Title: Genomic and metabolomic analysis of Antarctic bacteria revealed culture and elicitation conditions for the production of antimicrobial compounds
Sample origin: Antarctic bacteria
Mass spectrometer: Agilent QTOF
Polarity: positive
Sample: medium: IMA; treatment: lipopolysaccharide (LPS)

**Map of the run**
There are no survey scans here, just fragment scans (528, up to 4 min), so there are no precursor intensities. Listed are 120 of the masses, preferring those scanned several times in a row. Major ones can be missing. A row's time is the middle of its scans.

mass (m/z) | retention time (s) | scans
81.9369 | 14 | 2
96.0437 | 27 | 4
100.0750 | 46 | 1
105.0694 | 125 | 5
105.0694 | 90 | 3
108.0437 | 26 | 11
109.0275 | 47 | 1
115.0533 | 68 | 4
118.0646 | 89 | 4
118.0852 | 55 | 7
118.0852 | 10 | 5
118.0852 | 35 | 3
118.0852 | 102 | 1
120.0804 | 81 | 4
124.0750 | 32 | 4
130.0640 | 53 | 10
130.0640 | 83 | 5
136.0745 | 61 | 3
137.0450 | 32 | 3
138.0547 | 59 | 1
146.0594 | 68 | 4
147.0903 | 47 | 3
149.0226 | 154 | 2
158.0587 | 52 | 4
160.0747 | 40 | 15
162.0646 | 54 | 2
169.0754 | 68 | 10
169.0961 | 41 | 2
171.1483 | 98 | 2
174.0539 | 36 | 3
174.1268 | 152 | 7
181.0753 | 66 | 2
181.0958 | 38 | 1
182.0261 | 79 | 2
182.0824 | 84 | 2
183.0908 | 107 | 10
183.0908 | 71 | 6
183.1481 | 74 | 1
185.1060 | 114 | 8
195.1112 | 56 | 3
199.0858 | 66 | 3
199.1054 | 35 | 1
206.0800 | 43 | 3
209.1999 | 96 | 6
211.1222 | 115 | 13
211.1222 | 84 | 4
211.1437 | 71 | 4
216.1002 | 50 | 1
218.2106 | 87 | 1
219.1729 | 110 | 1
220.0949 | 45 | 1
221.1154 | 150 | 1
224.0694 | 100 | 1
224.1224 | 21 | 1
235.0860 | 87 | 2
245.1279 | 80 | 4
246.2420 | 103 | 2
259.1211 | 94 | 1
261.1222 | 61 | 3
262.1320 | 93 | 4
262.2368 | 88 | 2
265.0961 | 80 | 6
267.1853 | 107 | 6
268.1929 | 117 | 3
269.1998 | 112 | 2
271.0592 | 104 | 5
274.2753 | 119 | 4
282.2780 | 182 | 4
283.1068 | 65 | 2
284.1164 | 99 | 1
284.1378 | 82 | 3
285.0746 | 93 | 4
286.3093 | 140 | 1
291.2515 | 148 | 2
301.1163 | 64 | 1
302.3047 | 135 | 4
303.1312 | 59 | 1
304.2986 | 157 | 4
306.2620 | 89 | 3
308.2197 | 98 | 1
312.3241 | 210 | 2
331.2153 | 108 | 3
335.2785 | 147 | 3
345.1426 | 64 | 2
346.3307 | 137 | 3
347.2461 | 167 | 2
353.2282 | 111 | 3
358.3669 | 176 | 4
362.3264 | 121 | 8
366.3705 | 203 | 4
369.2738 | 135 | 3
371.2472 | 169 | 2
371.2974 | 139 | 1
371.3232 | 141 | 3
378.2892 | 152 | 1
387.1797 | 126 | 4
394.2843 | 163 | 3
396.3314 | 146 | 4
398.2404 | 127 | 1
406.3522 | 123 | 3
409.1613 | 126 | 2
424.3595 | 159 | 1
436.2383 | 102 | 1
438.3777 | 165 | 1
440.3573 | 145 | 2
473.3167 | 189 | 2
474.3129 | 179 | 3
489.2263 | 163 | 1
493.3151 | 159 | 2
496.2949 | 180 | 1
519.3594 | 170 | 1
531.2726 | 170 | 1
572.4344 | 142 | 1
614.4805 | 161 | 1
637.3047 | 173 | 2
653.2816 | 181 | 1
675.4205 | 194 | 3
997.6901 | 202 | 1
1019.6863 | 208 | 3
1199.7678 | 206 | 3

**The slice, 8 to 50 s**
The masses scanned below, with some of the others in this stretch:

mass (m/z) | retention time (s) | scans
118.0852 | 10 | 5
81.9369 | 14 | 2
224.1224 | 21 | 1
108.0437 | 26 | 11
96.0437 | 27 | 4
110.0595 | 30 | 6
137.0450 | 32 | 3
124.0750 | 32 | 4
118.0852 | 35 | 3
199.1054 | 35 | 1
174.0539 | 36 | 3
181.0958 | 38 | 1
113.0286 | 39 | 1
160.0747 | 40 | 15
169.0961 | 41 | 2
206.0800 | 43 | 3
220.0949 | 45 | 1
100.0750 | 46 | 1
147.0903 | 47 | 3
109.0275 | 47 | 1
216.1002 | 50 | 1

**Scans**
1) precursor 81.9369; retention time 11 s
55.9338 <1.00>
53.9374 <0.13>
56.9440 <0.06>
Reads as inorganic or metal-containing ion. Estimated probability 0.80.

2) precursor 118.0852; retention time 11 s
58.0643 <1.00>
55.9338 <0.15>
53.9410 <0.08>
Best ion formula, uncertain: C5H12NO2+. Estimated probability 0.82.
Peaks:
58.0643 = C3H8N+ (loss of C2H4O2)

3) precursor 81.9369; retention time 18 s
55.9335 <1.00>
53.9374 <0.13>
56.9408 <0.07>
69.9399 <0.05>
Reads as inorganic or metal-containing ion. Estimated probability 0.80.

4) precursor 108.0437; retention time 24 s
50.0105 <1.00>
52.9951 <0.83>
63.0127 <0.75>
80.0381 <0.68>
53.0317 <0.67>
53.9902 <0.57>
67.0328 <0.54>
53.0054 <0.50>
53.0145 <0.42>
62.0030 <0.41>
Ion formula C6H6NO+; adduct and structure open. This scan alone may not settle the call. Much of the strong signal is not assigned to this ion.

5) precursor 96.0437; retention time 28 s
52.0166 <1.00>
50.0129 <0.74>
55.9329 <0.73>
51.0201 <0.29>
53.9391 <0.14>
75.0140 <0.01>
Best ion formula, uncertain: C5H6NO+. This scan alone may not settle the call. Much of the strong signal is not assigned to this ion.

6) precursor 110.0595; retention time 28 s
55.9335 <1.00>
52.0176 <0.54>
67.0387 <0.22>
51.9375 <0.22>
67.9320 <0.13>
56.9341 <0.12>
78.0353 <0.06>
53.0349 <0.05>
Best ion formula, uncertain: C6H8NO+. Much of the strong signal is not assigned to this ion.

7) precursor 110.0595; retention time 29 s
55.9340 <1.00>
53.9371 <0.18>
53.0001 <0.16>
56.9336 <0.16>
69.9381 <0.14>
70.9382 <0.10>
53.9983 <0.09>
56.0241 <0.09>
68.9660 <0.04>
Best ion formula, uncertain: C6H8NO+. Much of the strong signal is not assigned to this ion.

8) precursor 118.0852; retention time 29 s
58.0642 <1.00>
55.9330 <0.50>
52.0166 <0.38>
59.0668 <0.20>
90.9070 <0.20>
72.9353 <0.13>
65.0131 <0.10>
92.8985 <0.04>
Best ion formula, uncertain: C5H12NO2+. Estimated probability 0.89.
Peaks:
58.0642 = C3H8N+ (loss of C2H4O2)
52.0166 = C3H2N+

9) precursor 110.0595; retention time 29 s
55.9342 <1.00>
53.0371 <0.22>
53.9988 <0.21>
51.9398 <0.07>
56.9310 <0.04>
Ion C6H8NO+, likely [M+H]+ of C6H7NO; structure open. Much of the strong signal is not assigned to this ion.

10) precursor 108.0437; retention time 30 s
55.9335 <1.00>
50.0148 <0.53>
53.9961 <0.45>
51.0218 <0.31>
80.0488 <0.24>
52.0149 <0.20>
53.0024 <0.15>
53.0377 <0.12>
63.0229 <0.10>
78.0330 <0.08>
Ion C6H6NO+, likely [M+H]+ of C6H5NO; structure open. Estimated probability 0.90.
Peaks:
80.0488 = C5H6N+ (loss of CO)
78.0330 = C5H4N+ (loss of CH2O)
63.0229 = C5H3+ (loss of CH3NO)
53.9961 = C2NO+ (loss of C4H6)
53.0377 = C4H5+ (loss of C2HNO)
53.0024 = C3HO+ (loss of C3H5N)
51.0218 = C4H3+ (loss of C2H3NO)

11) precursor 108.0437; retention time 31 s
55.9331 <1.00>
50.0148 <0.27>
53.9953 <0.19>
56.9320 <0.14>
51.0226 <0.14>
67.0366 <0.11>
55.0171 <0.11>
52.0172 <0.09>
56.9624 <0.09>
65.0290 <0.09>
Ion formula C6H6NO+; adduct and structure open. This scan alone may not settle the call. Much of the strong signal is not assigned to this ion.

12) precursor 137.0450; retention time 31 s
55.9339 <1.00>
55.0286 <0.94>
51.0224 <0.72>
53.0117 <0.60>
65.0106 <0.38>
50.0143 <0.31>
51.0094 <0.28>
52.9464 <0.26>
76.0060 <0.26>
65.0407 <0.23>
Ion C5H5N4O+, likely [M+H]+ of C5H4N4O; structure open. Estimated probability 0.93.
Peaks:
55.0286 = C2H3N2+ (loss of C3H2N2O)
53.0117 = C2HN2+ (loss of C3H4N2O)
Possible structures for C5H4N4O [M+H]+ (probability):
Allopurinol, Oc1ncnc2n[nH]cc12 (39%)
8H-purin-2-ol, Oc1ncc2c(n1)=NCN=2 (18%)
3H-pyrazolo[4,3-d]pyrimidin-7-ol, Oc1ncnc2c1N=NC2 (5%)
other (38%)

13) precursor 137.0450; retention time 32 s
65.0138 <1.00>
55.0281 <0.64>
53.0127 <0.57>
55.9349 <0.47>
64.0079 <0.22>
Ion C5H5N4O+, likely [M+H]+ of C5H4N4O; structure open. This scan alone may not settle the call. Estimated probability 0.92.
Peaks:
65.0138 = C3HN2+ (loss of C2H4N2O)
55.0281 = C2H3N2+ (loss of C3H2N2O)
53.0127 = C2HN2+ (loss of C3H4N2O)
Possible structures for C5H4N4O [M+H]+ (probability):
Allopurinol, Oc1ncnc2n[nH]cc12 (27%)
Hypoxanthine, Oc1ncnc2nc[nH]c12 (15%)
8H-purin-2-ol, Oc1ncc2c(n1)=NCN=2 (14%)
(5-formyl-2H-imidazol-4-yl)cyanamide, N#CNC1=NCN=C1C=O (13%)
other (31%)

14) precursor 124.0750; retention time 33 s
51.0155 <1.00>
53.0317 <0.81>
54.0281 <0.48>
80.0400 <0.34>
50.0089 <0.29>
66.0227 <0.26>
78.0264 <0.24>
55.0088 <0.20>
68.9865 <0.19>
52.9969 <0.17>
Ion formula C7H10NO+; adduct and structure open. Much of the strong signal is not assigned to this ion.

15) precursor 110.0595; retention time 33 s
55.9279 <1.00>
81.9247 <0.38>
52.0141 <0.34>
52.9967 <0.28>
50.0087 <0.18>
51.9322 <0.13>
Best ion formula, uncertain: C6H8NO+. Much of the strong signal is not assigned to this ion.

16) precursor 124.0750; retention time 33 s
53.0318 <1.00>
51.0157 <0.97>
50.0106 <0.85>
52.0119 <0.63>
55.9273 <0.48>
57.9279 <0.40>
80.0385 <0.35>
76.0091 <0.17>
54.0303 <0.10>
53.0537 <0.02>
Ion formula C7H10NO+; adduct and structure open. Much of the strong signal is not assigned to this ion.

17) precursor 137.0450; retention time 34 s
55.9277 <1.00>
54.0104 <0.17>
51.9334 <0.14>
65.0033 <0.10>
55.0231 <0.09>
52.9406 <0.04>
Best ion formula, uncertain: C5H5N4O+. Much of the strong signal is not assigned to this ion.

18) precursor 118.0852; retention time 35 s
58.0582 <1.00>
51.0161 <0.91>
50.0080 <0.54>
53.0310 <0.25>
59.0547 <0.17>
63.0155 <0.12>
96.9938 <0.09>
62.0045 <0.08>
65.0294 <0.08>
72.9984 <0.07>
Ion formula C5H12NO2+; adduct and structure open. This scan alone may not settle the call. Much of the strong signal is not assigned to this ion.

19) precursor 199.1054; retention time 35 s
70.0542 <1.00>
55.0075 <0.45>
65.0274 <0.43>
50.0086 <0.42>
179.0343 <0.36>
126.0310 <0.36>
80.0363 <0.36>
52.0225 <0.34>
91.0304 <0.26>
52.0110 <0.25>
Best ion formula, uncertain: C9H15N2O3+. This scan alone may not settle the call. Much of the strong signal is not assigned to this ion.

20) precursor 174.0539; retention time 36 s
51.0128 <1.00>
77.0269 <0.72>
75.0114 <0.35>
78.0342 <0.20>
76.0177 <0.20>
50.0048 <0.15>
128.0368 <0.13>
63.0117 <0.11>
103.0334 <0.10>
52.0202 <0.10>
Ion C10H8NO2+, likely [M+H]+ of C10H7NO2; structure open. This scan alone may not settle the call. Estimated probability 0.76.
Peaks:
78.0342 = C5H4N+ (loss of C5H4O2)
Possible structures for C10H7NO2 [M+H]+ (probability):
4-quinolinecarboxylic acid, O=C(O)c1ccnc2ccccc12 (14%)
quinolin-1-ium-1-carboxylic acid, O=C([O-])[n+]1cccc2ccccc21 (7%)
O=c1oc2cccc3c2n1CC=C3 (5%)
other (74%)

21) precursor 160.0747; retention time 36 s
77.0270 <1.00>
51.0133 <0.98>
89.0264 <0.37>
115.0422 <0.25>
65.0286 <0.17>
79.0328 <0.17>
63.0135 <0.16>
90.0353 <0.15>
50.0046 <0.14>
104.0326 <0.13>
Ion formula C10H10NO+; adduct and structure open. This scan alone may not settle the call.

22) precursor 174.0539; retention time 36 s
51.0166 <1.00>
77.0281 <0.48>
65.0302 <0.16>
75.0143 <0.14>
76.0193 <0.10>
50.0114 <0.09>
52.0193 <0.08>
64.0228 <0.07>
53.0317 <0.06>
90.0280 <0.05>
Ion formula C10H8NO2+; adduct and structure open. This scan alone may not settle the call. Much of the strong signal is not assigned to this ion.

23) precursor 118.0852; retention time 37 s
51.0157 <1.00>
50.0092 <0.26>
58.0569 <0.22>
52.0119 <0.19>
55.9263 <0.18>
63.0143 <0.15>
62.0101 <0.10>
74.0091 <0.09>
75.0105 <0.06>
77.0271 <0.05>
Ion formula C5H12NO2+; adduct and structure open. This scan alone may not settle the call. Much of the strong signal is not assigned to this ion.

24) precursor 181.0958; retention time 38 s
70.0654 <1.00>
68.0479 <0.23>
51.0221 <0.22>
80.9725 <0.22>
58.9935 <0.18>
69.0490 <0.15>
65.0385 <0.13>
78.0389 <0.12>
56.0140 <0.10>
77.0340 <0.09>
Ion formula C9H13N2O2+; adduct and structure open. This scan alone may not settle the call. Estimated probability 0.96.
Peaks:
70.0654 = C4H8N+
68.0479 = C4H6N+
65.0385 = C5H5+
56.0140 = C2H2NO+
51.0221 = C4H3+

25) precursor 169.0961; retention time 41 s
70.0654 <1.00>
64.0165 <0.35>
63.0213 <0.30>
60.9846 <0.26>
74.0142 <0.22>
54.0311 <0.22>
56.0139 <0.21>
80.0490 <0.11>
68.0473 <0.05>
Ion C8H13N2O2+, likely [M+H]+ of C8H12N2O2; structure open. Estimated probability 0.89.
Peaks:
80.0490 = C5H6N+ (loss of C3H7NO2)
70.0654 = C4H8N+ (loss of C4H5NO2)
64.0165 = C4H2N+
63.0213 = C5H3+
56.0139 = C2H2NO+
Possible structures (probability):
3-methyl-4-pyrrolidin-2-yl-4H-1,2-oxazol-5-one, CC1=NOC(=O)C1C1CCCN1 as [M+H]+ (9%)
(5-pyrrolidin-2-yl-1,2-oxazol-3-yl)methanol, OCc1cc(C2CCCN2)on1 as [M+H]+ (in silico) (5%)
Alanyl-proline, CC(N)C(=O)N1CCCC1C(=O)O as [M+H-H2O]+ (3%)
other (83%)

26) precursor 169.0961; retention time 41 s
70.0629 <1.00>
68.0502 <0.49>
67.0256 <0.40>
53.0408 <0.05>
Ion C8H13N2O2+, likely [M+H]+ of C8H12N2O2; structure open. Much of the strong signal is not assigned to this ion.

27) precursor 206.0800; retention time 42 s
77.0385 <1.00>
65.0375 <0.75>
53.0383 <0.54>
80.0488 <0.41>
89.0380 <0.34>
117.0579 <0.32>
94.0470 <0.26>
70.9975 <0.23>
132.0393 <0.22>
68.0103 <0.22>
Best ion formula, uncertain: C11H12NO3+. Estimated probability 0.59.
Peaks:
89.0380 = C7H5+
80.0488 = C5H6N+
77.0385 = C6H5+
65.0375 = C5H5+
53.0383 = C4H5+

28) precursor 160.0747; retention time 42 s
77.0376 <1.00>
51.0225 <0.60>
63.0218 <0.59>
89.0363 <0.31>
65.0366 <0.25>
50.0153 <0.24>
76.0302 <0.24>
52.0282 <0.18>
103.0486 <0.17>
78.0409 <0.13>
Ion formula C10H10NO+; adduct and structure open. This scan alone may not settle the call. Estimated probability 0.95.
Peaks:
77.0376 = C6H5+ (loss of C4H5NO)
63.0218 = C5H3+ (loss of C5H7NO)
51.0225 = C4H3+

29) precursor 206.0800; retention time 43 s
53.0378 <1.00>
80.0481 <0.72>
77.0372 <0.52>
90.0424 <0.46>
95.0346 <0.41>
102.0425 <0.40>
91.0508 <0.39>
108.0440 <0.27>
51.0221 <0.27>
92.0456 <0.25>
Best ion formula, uncertain: C11H12NO3+. Estimated probability 0.59.
Peaks:
108.0440 = C6H6NO+ (loss of C5H6O2)
80.0481 = C5H6N+
77.0372 = C6H5+
53.0378 = C4H5+
51.0221 = C4H3+

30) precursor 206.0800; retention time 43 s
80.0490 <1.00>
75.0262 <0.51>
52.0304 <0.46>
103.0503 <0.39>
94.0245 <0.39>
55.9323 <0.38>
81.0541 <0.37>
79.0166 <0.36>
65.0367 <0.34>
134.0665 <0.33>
Best ion formula, uncertain: C11H12NO3+. This scan alone may not settle the call.

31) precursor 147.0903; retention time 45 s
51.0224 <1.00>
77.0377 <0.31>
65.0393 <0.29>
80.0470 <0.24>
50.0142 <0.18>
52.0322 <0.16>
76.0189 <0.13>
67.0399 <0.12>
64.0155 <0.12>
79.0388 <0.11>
Ion C9H11N2+, likely [M+H]+ of C9H10N2; structure open. Estimated probability 0.86.
Peaks:
77.0377 = C6H5+ (loss of C3H6N2)
65.0393 = C5H5+ (loss of C4H6N2)
51.0224 = C4H3+ (loss of C5H8N2)
Possible structures for C9H10N2 [M+H]+ (probability):
Dimethylbenzimidazole, Cc1cc2nc[nH]c2cc1C (12%)
other (88%)

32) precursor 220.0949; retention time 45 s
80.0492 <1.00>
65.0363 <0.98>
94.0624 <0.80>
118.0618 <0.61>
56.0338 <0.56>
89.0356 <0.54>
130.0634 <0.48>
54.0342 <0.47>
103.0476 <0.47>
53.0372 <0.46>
Best ion formula, uncertain: C12H14NO3+. This scan alone may not settle the call. Much of the strong signal is not assigned to this ion.

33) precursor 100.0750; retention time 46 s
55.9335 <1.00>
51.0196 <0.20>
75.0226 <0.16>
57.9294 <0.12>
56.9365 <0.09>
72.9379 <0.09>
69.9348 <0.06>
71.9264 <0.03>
Best ion formula, uncertain: C5H10NO+. Much of the strong signal is not assigned to this ion.

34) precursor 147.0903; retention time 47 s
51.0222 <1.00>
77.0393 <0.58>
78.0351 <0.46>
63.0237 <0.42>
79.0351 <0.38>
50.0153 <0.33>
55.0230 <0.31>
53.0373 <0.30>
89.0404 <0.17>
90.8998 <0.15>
Ion C9H11N2+, likely [M+H]+ of C9H10N2; structure open. Estimated probability 0.78.
Peaks:
78.0351 = C5H4N+ (loss of C4H7N)
77.0393 = C6H5+ (loss of C3H6N2)
63.0237 = C5H3+ (loss of C4H8N2)
53.0373 = C4H5+ (loss of C5H6N2)
51.0222 = C4H3+ (loss of C5H8N2)
Possible structures for C9H10N2 [M+H]+ (probability):
Dimethylbenzimidazole, Cc1cc2nc[nH]c2cc1C (49%)
1,3-Dimethylpyrrolo[1,2-a]pyrazine, Cc1cn2cccc2c(C)n1 (6%)
3,4-Dimethylpyrrolo[1,2-a]pyrazine, Cc1ncc2cccn2c1C (5%)
other (40%)

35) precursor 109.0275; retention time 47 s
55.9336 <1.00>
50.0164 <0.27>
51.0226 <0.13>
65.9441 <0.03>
Best ion formula, uncertain: C6H5O2+. Much of the strong signal is not assigned to this ion.

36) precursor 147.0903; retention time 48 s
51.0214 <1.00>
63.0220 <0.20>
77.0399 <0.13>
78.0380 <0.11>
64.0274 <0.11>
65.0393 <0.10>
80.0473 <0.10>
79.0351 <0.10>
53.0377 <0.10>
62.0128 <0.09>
[M+H]+ of C9H10N2; best candidate, uncertain: Dimethylbenzimidazole, Cc1cc2nc[nH]c2cc1C. Estimated probability 0.50.
Peaks:
77.0399 = C6H5+ (loss of C3H6N2)
65.0393 = C5H5+ (loss of C4H6N2)
63.0220 = C5H3+ (loss of C4H8N2)
53.0377 = C4H5+ (loss of C5H6N2)
51.0214 = C4H3+ (loss of C5H8N2)
Possible structures for C9H10N2 [M+H]+ (probability):
Dimethylbenzimidazole, Cc1cc2nc[nH]c2cc1C (50%)
1,3-Dimethylpyrrolo[1,2-a]pyrazine, Cc1cn2cccc2c(C)n1 (6%)
3,4-Dimethylpyrrolo[1,2-a]pyrazine, Cc1ncc2cccn2c1C (5%)
other (39%)

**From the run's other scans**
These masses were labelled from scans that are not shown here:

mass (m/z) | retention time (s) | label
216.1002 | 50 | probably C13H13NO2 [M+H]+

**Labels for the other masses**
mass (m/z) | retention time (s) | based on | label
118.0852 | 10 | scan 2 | tentatively C5H12NO2+
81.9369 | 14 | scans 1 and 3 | probably an inorganic or metal-containing ion
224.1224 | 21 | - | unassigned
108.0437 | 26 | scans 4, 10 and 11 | probably C6H5NO [M+H]+
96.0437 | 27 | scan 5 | tentatively C5H6NO+ (the spectrum may be mixed)
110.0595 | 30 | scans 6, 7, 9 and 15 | probably C6H7NO [M+H]+ (the spectrum may be mixed)
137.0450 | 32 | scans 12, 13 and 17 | probably C5H4N4O [M+H]+
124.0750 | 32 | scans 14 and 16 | probably C7H10NO+ (the spectrum may be mixed)
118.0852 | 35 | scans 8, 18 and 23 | tentatively C5H12NO2+
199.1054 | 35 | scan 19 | tentatively C9H15N2O3+ (the spectrum may be mixed)
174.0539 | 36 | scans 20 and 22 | probably C10H7NO2 [M+H]+
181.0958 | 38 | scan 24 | probably C9H13N2O2+
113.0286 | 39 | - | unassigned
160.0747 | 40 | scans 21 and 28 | probably C10H10NO+
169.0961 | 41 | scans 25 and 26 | probably C8H12N2O2 [M+H]+
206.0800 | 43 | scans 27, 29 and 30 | tentatively C11H12NO3+
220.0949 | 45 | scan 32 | tentatively C12H14NO3+ (the spectrum may be mixed)
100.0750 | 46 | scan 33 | tentatively C5H10NO+ (the spectrum may be mixed)
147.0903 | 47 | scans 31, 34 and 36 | tentatively Dimethylbenzimidazole, C9H10N2 [M+H]+
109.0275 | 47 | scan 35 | tentatively C6H5O2+ (the spectrum may be mixed)